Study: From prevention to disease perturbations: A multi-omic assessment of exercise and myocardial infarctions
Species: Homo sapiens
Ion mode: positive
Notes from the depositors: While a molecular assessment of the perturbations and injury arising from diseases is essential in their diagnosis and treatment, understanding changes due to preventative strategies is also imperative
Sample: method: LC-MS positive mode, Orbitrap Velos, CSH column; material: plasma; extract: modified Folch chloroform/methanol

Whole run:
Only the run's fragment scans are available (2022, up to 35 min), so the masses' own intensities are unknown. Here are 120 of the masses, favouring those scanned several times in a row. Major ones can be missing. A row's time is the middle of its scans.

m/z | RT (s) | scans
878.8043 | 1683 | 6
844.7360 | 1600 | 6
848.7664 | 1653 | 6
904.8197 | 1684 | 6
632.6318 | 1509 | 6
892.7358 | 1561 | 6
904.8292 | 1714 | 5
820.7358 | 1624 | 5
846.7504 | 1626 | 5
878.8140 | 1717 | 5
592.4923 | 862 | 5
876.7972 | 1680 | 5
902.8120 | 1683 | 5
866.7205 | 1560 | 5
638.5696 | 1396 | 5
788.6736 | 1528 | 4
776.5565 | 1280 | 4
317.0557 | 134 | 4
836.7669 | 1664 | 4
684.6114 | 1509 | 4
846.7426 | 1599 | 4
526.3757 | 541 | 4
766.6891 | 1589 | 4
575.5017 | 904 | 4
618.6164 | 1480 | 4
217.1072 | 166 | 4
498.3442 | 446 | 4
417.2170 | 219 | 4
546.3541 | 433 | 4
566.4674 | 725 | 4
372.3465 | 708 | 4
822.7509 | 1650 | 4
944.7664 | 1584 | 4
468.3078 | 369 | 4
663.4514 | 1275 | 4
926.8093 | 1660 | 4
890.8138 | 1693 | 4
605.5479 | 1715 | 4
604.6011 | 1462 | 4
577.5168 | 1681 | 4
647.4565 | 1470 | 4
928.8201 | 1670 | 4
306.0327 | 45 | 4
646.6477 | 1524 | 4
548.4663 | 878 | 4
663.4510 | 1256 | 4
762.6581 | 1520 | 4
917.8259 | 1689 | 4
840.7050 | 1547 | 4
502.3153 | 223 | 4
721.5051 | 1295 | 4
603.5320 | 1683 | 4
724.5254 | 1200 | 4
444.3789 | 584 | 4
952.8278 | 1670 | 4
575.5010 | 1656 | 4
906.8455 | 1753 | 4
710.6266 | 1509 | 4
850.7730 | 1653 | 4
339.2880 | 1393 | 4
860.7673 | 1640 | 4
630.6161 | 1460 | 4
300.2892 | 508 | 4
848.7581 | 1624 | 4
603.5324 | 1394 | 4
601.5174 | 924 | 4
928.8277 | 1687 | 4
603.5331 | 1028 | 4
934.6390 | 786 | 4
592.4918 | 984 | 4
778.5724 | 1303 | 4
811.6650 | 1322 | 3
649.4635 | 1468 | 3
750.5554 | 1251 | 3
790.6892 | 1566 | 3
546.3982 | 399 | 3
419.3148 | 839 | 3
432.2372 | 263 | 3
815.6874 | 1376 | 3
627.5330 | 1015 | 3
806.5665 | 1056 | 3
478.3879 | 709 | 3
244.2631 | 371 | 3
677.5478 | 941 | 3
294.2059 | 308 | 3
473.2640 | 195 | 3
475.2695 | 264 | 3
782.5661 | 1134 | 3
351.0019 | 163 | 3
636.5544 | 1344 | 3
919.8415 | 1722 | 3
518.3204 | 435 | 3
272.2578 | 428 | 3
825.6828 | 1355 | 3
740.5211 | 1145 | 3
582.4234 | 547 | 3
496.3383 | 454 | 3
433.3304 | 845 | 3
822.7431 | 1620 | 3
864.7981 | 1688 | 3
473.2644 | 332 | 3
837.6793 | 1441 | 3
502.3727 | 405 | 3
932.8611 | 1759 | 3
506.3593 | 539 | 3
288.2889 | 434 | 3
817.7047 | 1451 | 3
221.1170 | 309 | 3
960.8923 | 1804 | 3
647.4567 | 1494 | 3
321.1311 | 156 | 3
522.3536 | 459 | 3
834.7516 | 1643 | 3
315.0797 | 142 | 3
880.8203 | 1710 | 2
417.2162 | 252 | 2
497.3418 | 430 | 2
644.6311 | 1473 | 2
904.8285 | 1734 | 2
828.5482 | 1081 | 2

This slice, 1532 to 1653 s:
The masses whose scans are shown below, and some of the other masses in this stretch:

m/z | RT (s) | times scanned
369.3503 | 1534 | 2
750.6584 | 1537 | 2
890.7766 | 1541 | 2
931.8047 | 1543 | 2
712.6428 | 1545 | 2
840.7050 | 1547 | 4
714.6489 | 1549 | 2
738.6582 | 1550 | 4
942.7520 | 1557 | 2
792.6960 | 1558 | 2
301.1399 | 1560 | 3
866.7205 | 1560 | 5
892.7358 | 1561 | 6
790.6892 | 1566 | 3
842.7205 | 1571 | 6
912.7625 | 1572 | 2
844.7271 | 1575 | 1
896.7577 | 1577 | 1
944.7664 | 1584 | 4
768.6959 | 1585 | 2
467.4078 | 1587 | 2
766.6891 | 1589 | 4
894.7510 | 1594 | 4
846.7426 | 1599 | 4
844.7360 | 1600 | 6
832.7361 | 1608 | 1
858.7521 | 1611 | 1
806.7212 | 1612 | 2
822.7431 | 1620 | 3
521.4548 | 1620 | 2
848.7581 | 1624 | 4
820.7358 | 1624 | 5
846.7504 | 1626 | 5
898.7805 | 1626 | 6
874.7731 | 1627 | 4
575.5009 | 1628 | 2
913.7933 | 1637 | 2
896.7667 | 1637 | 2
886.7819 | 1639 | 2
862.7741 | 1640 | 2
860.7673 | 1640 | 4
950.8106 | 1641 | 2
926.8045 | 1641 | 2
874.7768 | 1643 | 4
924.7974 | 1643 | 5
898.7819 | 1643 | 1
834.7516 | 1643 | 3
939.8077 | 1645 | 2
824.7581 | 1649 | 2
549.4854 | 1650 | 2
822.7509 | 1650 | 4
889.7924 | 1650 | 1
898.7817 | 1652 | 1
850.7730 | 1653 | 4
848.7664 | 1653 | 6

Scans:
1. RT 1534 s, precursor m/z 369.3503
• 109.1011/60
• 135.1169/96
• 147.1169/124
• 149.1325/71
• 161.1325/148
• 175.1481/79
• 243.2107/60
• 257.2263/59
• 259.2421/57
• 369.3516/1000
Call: The ion is C27H45+. Estimated probability 1.00. Class: Steroids and steroid derivatives.
Peak formulas, by exact mass:
  109.1011 = C8H13+
  135.1169 = C10H15+
  147.1169 = C11H15+
  149.1325 = C11H17+
  161.1325 = C12H17+
  175.1481 = C13H19+
  243.2107 = C18H27+
  257.2263 = C19H29+
  259.2421 = C19H31+
  369.3516 = precursor

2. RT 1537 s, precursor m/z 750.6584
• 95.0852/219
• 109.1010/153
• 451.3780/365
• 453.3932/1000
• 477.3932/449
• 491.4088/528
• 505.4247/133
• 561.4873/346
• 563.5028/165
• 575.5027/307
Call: triacylglycerol; TG 43:2; C46H84O6; [M+NH4]+.
Peak formulas, by exact mass:
  95.0852 = C7H11+
  109.1010 = C8H13+
  451.3780 = C28H51O4+
  453.3932 = C28H53O4+
  477.3932 = C30H53O4+
  491.4088 = C31H55O4+
  505.4247 = C32H57O4+
  561.4873 = C36H65O4+
  563.5028 = C36H67O4+
  575.5027 = C37H67O4+

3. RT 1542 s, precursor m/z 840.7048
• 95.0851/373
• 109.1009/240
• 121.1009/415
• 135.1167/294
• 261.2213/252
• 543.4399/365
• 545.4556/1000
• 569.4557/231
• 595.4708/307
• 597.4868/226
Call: Lipid: TG 50:6 (C53H90O6, [M+NH4]+).
Peak formulas, by exact mass:
  95.0851 = C7H11+
  109.1009 = C8H13+
  121.1009 = C9H13+
  135.1167 = C10H15+
  261.2213 = C18H29O+
  543.4399 = C35H59O4+
  545.4556 = C35H61O4+
  569.4557 = C37H61O4+
  595.4708 = C39H63O4+
  597.4868 = C39H65O4+

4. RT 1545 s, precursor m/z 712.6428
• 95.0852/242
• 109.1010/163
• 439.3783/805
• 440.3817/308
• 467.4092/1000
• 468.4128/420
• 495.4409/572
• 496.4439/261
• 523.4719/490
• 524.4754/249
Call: Level 3: TG 40:0 | C43H82O6 | [M+NH4]+.
Peak formulas, by exact mass:
  95.0852 = C7H11+
  109.1010 = C8H13+
  439.3783 = C27H51O4+
  467.4092 = C29H55O4+
  495.4409 = C31H59O4+
  523.4719 = C33H63O4+

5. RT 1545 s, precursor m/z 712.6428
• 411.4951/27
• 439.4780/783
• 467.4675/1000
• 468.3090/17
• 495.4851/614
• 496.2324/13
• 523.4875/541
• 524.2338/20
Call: The ion is C43H86NO6+. A better scan would help confirm this.

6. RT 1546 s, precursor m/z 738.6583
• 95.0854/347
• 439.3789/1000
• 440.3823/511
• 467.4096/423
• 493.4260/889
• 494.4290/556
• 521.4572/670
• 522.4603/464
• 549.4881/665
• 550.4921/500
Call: [M+NH4]+ of TG 42:1, C45H84O6 (rule-based lipid annotation).
Peak formulas, by exact mass:
  95.0854 = C7H11+
  439.3789 = C27H51O4+
  467.4096 = C29H55O4+
  493.4260 = C31H57O4+
  521.4572 = C33H61O4+
  549.4881 = C35H65O4+

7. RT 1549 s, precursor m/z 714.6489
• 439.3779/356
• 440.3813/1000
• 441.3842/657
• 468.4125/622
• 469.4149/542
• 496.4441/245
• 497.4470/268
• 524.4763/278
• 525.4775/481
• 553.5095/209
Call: Tentative composition C43H86NO6+. What was isolated is the M+2 isotope of that ion.

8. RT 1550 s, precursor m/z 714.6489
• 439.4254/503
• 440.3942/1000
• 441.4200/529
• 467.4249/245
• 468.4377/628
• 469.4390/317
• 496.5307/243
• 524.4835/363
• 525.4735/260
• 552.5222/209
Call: Tentative composition C43H86NO6+. What was isolated is the M+2 isotope of that ion.

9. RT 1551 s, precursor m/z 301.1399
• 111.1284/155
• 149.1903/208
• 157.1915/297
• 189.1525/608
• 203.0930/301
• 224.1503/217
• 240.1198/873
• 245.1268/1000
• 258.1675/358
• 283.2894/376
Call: Tentative composition C16H22NaO4+. A better scan would help confirm this.

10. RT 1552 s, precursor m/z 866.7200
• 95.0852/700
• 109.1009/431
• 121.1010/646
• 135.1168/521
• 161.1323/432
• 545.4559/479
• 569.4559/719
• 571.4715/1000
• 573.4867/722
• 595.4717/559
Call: Level 3: TG 52:7 | C55H92O6 | [M+NH4]+. Only the total of carbons and double bonds is known.
Peak formulas, by exact mass:
  95.0852 = C7H11+
  109.1009 = C8H13+
  121.1010 = C9H13+
  135.1168 = C10H15+
  161.1323 = C12H17+
  545.4559 = C35H61O4+
  569.4559 = C37H61O4+
  571.4715 = C37H63O4+
  573.4867 = C37H65O4+
  595.4717 = C39H63O4+

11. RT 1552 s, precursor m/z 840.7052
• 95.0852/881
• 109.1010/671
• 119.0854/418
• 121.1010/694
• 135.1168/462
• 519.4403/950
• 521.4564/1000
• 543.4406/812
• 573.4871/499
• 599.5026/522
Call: triacylglycerol; TG 50:6; C53H90O6; [M+NH4]+.
Peak formulas, by exact mass:
  95.0852 = C7H11+
  109.1010 = C8H13+
  119.0854 = C9H11+
  121.1010 = C9H13+
  135.1168 = C10H15+
  519.4403 = C33H59O4+
  521.4564 = C33H61O4+
  543.4406 = C35H59O4+
  573.4871 = C37H65O4+
  599.5026 = C39H67O4+

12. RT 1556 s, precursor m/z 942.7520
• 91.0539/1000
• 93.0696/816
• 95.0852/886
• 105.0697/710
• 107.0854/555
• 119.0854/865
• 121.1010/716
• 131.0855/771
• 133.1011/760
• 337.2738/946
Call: triacylglycerol; TG 58:11; C61H96O6; [M+NH4]+. Only the total of carbons and double bonds is known.
Peak formulas, by exact mass:
  91.0539 = C7H7+
  93.0696 = C7H9+
  95.0852 = C7H11+
  105.0697 = C8H9+
  107.0854 = C8H11+
  119.0854 = C9H11+
  121.1010 = C9H13+
  131.0855 = C10H11+
  133.1011 = C10H13+
  337.2738 = C21H37O3+

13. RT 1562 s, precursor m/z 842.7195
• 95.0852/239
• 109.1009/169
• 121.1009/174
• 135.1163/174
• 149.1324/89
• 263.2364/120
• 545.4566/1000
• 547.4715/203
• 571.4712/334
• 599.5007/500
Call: triacylglycerol; TG 50:5; C53H92O6; [M+NH4]+. Sum composition; the individual chains are not resolved.
Peak formulas, by exact mass:
  95.0852 = C7H11+
  109.1009 = C8H13+
  121.1009 = C9H13+
  135.1163 = C10H15+
  149.1324 = C11H17+
  263.2364 = C18H31O+
  545.4566 = C35H61O4+
  547.4715 = C35H63O4+
  571.4712 = C37H63O4+
  599.5007 = C39H67O4+

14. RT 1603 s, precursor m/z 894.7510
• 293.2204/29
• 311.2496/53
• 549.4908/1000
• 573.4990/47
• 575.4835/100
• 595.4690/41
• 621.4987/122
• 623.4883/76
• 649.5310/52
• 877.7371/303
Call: The ion is C57H100NO6+. Estimated probability 0.91. Class: Glycerolipids.
Peak formulas, by exact mass:
  549.4908 = C38H63NO+•
  575.4835 = C40H63O2+
  595.4690 = C39H63O4+

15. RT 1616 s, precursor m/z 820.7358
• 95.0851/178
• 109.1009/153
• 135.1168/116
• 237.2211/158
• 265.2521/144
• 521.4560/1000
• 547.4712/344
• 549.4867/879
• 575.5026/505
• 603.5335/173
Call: [M+NH4]+ of TG 48:2, C51H94O6 (rule-based lipid annotation).
Peak formulas, by exact mass:
  95.0851 = C7H11+
  109.1009 = C8H13+
  135.1168 = C10H15+
  237.2211 = C16H29O+
  265.2521 = C18H33O+
  521.4560 = C33H61O4+
  547.4712 = C35H63O4+
  549.4867 = C35H65O4+
  575.5026 = C37H67O4+
  603.5335 = C39H71O4+

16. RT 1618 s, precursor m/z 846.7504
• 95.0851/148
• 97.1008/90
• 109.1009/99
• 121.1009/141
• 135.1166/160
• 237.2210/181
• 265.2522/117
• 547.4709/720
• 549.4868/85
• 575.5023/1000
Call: [M+NH4]+ of TG 50:3, C53H96O6 (rule-based lipid annotation).
Peak formulas, by exact mass:
  95.0851 = C7H11+
  97.1008 = C7H13+
  109.1009 = C8H13+
  121.1009 = C9H13+
  135.1166 = C10H15+
  237.2210 = C16H29O+
  265.2522 = C18H33O+
  547.4709 = C35H63O4+
  549.4868 = C35H65O4+
  575.5023 = C37H67O4+

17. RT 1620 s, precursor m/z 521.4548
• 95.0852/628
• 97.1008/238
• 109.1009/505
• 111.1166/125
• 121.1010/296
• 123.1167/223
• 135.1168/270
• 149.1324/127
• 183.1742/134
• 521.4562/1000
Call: The ion is C33H61O4+. Estimated probability 1.00. Class: Glycerolipids.
Peak formulas, by exact mass:
  95.0852 = C7H11+
  97.1008 = C7H13+
  109.1009 = C8H13+
  111.1166 = C8H15+
  121.1010 = C9H13+
  123.1167 = C9H15+
  135.1168 = C10H15+
  149.1324 = C11H17+
  183.1742 = C12H23O+
  521.4562 = precursor

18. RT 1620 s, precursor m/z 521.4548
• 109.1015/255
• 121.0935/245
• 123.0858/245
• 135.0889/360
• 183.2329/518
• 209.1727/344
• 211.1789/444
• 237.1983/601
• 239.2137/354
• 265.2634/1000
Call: The ion is C33H61O4+. A better scan would help confirm this. Some main peaks are unassigned, so the spectrum may be mixed.

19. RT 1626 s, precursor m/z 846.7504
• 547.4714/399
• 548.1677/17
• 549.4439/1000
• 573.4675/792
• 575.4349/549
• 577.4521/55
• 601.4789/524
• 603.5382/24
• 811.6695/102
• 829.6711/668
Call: Lipid: TG 50:3 (C53H96O6, [M+NH4]+). Only the total of carbons and double bonds is known.
Peak formulas, by exact mass:
  547.4714 = C35H63O4+

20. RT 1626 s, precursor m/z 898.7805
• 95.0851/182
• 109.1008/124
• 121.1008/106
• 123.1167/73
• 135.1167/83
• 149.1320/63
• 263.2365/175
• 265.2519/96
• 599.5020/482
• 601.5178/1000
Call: Level 3: TG 54:5 | C57H100O6 | [M+NH4]+.
Peak formulas, by exact mass:
  95.0851 = C7H11+
  109.1008 = C8H13+
  121.1008 = C9H13+
  123.1167 = C9H15+
  135.1167 = C10H15+
  149.1320 = C11H17+
  263.2365 = C18H31O+
  265.2519 = C18H33O+
  599.5020 = C39H67O4+
  601.5178 = C39H69O4+

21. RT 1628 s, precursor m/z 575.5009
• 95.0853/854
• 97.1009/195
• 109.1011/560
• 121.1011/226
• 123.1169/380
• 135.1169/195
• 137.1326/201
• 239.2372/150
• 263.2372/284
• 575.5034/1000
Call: The ion is C37H67O4+. Estimated probability 0.99. Class: Glycerolipids.
Peak formulas, by exact mass:
  95.0853 = C7H11+
  97.1009 = C7H13+
  109.1011 = C8H13+
  121.1011 = C9H13+
  123.1169 = C9H15+
  135.1169 = C10H15+
  137.1326 = C10H17+
  239.2372 = C16H31O+
  263.2372 = C18H31O+
  575.5034 = precursor

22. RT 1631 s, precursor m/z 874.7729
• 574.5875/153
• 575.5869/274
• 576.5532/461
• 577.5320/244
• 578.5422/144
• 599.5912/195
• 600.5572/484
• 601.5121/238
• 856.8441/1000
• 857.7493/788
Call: Tentative composition C55H102NO6+. What was isolated is the M+2 isotope of that ion.

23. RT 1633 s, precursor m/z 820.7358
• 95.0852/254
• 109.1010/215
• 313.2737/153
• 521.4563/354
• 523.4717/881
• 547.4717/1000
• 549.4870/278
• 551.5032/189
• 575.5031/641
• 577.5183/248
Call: triacylglycerol; TG 48:2; C51H94O6; [M+NH4]+.
Peak formulas, by exact mass:
  95.0852 = C7H11+
  109.1010 = C8H13+
  313.2737 = C19H37O3+
  521.4563 = C33H61O4+
  523.4717 = C33H63O4+
  547.4717 = C35H63O4+
  549.4870 = C35H65O4+
  551.5032 = C35H67O4+
  575.5031 = C37H67O4+
  577.5183 = C37H69O4+

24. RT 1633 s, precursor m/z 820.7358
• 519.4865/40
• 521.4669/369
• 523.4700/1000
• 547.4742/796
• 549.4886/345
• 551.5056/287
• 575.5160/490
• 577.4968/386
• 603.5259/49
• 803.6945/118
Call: Level 3: TG 48:2 | C51H94O6 | [M+NH4]+. Sum composition; the individual chains are not resolved.
Peak formulas, by exact mass:
  523.4700 = C33H63O4+
  549.4886 = C35H65O4+

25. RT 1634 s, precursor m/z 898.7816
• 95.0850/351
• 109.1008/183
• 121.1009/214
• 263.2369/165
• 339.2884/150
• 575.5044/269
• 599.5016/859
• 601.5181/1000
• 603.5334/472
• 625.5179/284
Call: [M+NH4]+ of TG 54:5, C57H100O6 (rule-based lipid annotation).
Peak formulas, by exact mass:
  95.0850 = C7H11+
  109.1008 = C8H13+
  121.1009 = C9H13+
  263.2369 = C18H31O+
  339.2884 = C21H39O3+
  575.5044 = C37H67O4+
  599.5016 = C39H67O4+
  601.5181 = C39H69O4+
  603.5334 = C39H71O4+
  625.5179 = C41H69O4+

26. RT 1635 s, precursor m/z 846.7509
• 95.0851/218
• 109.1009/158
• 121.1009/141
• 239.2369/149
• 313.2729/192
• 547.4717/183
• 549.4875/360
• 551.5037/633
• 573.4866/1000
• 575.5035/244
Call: [M+NH4]+ of TG 50:3, C53H96O6 (rule-based lipid annotation).
Peak formulas, by exact mass:
  95.0851 = C7H11+
  109.1009 = C8H13+
  121.1009 = C9H13+
  239.2369 = C16H31O+
  313.2729 = C19H37O3+
  547.4717 = C35H63O4+
  549.4875 = C35H65O4+
  551.5037 = C35H67O4+
  573.4866 = C37H65O4+
  575.5035 = C37H67O4+

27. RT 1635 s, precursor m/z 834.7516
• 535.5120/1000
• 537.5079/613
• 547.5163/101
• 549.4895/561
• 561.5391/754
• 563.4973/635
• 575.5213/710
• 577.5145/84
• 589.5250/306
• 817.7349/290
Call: Tentative composition C52H100NO6+.

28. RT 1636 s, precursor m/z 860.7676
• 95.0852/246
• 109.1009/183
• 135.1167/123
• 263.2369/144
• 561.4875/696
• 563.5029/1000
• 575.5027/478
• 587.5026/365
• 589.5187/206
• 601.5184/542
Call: triacylglycerol; TG 51:3; C54H98O6; [M+NH4]+.
Peak formulas, by exact mass:
  95.0852 = C7H11+
  109.1009 = C8H13+
  135.1167 = C10H15+
  263.2369 = C18H31O+
  561.4875 = C36H65O4+
  563.5029 = C36H67O4+
  575.5027 = C37H67O4+
  587.5026 = C38H67O4+
  589.5187 = C38H69O4+
  601.5184 = C39H69O4+

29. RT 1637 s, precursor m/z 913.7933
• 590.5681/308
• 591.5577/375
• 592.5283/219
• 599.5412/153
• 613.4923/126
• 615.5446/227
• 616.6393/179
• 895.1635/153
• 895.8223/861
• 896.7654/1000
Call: Tentative composition C57H105N2O6+. Another ion of the same compound would help confirm this. Estimated probability 0.85.
Peak formulas, by exact mass:
  592.5283 = C37H70NO4+
  599.5412 = C40H71O3+
  613.4923 = C38H65N2O4+
  615.5446 = C39H71N2O3+
  616.6393 = C42H82NO+
  896.7654 = C57H102NO6+

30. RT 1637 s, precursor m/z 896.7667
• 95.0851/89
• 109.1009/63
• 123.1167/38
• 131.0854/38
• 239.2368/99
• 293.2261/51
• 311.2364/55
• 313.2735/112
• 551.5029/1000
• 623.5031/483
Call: triacylglycerol; TG 54:6; C57H98O6; [M+NH4]+.
Peak formulas, by exact mass:
  95.0851 = C7H11+
  109.1009 = C8H13+
  239.2368 = C16H31O+
  293.2261 = C22H29+
  311.2364 = C22H31O+
  313.2735 = C19H37O3+
  551.5029 = C35H67O4+
  623.5031 = C41H67O4+

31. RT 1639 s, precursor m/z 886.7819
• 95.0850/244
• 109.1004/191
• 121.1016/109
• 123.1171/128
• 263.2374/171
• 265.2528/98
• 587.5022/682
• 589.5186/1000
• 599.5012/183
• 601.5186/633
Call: Level 3: TG 53:4 | C56H100O6 | [M+NH4]+. Sum composition; the individual chains are not resolved.
Peak formulas, by exact mass:
  95.0850 = C7H11+
  109.1004 = C8H13+
  121.1016 = C9H13+
  123.1171 = C9H15+
  263.2374 = C18H31O+
  265.2528 = C18H33O+
  587.5022 = C38H67O4+
  589.5186 = C38H69O4+
  599.5012 = C39H67O4+
  601.5186 = C39H69O4+

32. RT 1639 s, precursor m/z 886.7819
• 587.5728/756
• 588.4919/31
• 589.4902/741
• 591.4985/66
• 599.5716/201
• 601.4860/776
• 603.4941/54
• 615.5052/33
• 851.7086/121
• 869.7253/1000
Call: Tentative composition C56H104NO6+. Some main peaks are unassigned, so the spectrum may be mixed.

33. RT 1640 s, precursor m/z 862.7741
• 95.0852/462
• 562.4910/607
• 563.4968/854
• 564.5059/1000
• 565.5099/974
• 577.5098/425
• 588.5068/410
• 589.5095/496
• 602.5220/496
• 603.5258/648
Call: Tentative composition C54H102NO6+. What was isolated is the M+2 isotope of that ion.

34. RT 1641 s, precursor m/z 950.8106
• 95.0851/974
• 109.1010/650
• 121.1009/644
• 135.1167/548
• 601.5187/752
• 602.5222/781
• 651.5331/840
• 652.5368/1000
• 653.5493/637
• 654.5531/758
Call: Lipid: TG 58:7 (C61H104O6, [M+NH4]+).
Peak formulas, by exact mass:
  95.0851 = C7H11+
  109.1010 = C8H13+
  121.1009 = C9H13+
  135.1167 = C10H15+
  601.5187 = C39H69O4+
  651.5331 = C43H71O4+
  653.5493 = C43H73O4+

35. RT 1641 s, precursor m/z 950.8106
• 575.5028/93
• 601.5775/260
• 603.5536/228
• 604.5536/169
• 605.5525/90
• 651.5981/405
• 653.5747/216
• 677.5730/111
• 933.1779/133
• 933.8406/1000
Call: Tentative composition C61H108NO6+.

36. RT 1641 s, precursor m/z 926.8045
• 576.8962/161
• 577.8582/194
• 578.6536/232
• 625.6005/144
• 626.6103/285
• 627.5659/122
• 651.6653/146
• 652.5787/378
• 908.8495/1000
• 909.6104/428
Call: The ion is C59H106NO6+. What was isolated is the M+2 isotope of that ion.

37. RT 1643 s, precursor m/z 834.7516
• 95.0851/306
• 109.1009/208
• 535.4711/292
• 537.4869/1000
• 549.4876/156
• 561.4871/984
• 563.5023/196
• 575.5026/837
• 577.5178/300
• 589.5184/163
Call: [M+NH4]+ of TG 49:2, C52H96O6 (rule-based lipid annotation). Only the total of carbons and double bonds is known.
Peak formulas, by exact mass:
  95.0851 = C7H11+
  109.1009 = C8H13+
  535.4711 = C34H63O4+
  537.4869 = C34H65O4+
  549.4876 = C35H65O4+
  561.4871 = C36H65O4+
  563.5023 = C36H67O4+
  575.5026 = C37H67O4+
  577.5178 = C37H69O4+
  589.5184 = C38H69O4+

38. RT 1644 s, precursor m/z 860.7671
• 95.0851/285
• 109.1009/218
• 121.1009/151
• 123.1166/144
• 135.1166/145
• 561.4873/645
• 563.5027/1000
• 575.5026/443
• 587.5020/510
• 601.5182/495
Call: [M+NH4]+ of TG 51:3, C54H98O6 (rule-based lipid annotation).
Peak formulas, by exact mass:
  95.0851 = C7H11+
  109.1009 = C8H13+
  121.1009 = C9H13+
  123.1166 = C9H15+
  135.1166 = C10H15+
  561.4873 = C36H65O4+
  563.5027 = C36H67O4+
  575.5026 = C37H67O4+
  587.5020 = C38H67O4+
  601.5182 = C39H69O4+

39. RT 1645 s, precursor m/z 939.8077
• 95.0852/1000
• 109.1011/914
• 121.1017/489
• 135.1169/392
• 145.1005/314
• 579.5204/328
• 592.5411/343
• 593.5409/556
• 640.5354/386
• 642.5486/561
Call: The ion is C59H107N2O6+. Another ion of the same compound would help confirm this. Estimated probability 0.94.
Peak formulas, by exact mass:
  95.0852 = C7H11+
  109.1011 = C8H13+
  121.1017 = C9H13+
  135.1169 = C10H15+
  145.1005 = C11H13+
  593.5409 = C40H69N2O+

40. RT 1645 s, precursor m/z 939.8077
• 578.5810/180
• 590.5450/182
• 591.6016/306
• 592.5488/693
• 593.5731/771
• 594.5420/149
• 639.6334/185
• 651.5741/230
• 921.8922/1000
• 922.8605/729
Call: Tentative composition C59H107N2O6+. Another ion of the same compound would help confirm this.

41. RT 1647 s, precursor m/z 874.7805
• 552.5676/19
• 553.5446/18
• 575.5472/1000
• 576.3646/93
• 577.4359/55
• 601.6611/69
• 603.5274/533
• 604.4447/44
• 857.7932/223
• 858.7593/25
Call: Tentative composition C55H104NO6+. A better scan would help confirm this.

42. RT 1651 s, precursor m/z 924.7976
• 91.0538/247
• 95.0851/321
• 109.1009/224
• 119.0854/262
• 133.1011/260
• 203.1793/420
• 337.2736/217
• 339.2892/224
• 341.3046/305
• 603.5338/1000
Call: Lipid: TG 56:6 (C59H102O6, [M+NH4]+).
Peak formulas, by exact mass:
  91.0538 = C7H7+
  95.0851 = C7H11+
  109.1009 = C8H13+
  119.0854 = C9H11+
  133.1011 = C10H13+
  203.1793 = C15H23+
  337.2736 = C21H37O3+
  339.2892 = C21H39O3+
  341.3046 = C21H41O3+
  603.5338 = C39H71O4+

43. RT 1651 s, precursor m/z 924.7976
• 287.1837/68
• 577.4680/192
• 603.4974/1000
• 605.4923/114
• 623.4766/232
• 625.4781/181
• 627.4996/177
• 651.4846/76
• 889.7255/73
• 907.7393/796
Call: Tentative composition C59H106NO6+.
Peak formulas, by exact mass:
  287.1837 = C15H27O5+
  577.4680 = C35H63NO5+•
  603.4974 = C38H67O5+
  627.4996 = C40H67O5+

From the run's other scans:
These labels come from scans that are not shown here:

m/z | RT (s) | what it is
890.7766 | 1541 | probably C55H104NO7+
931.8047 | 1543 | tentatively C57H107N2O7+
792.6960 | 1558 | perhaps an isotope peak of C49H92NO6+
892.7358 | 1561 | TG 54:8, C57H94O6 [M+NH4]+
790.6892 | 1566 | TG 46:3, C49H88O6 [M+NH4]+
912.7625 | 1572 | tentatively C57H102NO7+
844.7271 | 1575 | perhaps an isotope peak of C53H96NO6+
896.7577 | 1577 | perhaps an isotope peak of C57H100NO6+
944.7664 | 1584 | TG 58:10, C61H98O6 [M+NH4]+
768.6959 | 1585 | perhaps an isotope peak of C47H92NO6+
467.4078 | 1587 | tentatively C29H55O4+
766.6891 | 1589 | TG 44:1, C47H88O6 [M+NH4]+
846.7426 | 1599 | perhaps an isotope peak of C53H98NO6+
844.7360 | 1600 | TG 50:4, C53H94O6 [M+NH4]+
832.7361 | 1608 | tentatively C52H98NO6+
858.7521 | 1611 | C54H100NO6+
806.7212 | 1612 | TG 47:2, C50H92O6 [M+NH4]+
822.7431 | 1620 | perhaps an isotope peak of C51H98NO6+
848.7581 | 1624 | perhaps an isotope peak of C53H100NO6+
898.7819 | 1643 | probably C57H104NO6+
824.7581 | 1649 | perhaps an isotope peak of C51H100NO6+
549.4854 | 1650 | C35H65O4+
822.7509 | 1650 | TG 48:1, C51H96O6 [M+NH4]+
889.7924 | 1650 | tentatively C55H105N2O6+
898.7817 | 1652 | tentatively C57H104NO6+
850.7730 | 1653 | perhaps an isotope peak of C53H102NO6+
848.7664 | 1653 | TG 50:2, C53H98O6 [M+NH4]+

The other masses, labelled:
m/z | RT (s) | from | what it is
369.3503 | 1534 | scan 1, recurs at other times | C27H45+ (perhaps background, or a peak's tail)
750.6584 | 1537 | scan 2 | TG 43:2, C46H84O6 [M+NH4]+
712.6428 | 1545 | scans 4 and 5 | TG 40:0, C43H82O6 [M+NH4]+
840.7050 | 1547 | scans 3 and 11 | TG 50:6, C53H90O6 [M+NH4]+
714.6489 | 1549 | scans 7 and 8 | perhaps an isotope peak of C43H86NO6+
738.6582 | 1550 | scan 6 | TG 42:1, C45H84O6 [M+NH4]+
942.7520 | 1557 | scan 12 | TG 58:11, C61H96O6 [M+NH4]+
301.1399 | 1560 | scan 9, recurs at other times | tentatively C16H22NaO4+ (perhaps background, or a peak's tail)
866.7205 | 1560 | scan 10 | TG 52:7, C55H92O6 [M+NH4]+
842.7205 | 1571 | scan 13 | TG 50:5, C53H92O6 [M+NH4]+
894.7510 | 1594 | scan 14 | C57H100NO6+
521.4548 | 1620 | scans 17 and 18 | C33H61O4+
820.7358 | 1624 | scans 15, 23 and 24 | TG 48:2, C51H94O6 [M+NH4]+
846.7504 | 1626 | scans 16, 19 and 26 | TG 50:3, C53H96O6 [M+NH4]+
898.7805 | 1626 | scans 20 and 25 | TG 54:5, C57H100O6 [M+NH4]+
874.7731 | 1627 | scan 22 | perhaps an isotope peak of C55H102NO6+
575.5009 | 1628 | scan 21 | C37H67O4+
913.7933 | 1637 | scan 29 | tentatively C57H105N2O6+
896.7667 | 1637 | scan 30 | TG 54:6, C57H98O6 [M+NH4]+
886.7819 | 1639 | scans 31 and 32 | TG 53:4, C56H100O6 [M+NH4]+
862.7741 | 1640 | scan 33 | perhaps an isotope peak of C54H102NO6+
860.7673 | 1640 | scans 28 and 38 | TG 51:3, C54H98O6 [M+NH4]+
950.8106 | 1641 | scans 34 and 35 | TG 58:7, C61H104O6 [M+NH4]+
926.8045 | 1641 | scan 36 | perhaps an isotope peak of C59H106NO6+
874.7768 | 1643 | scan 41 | tentatively C55H104NO6+
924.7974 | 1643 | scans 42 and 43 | TG 56:6, C59H102O6 [M+NH4]+
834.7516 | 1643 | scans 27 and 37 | TG 49:2, C52H96O6 [M+NH4]+
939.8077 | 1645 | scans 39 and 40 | probably C59H107N2O6+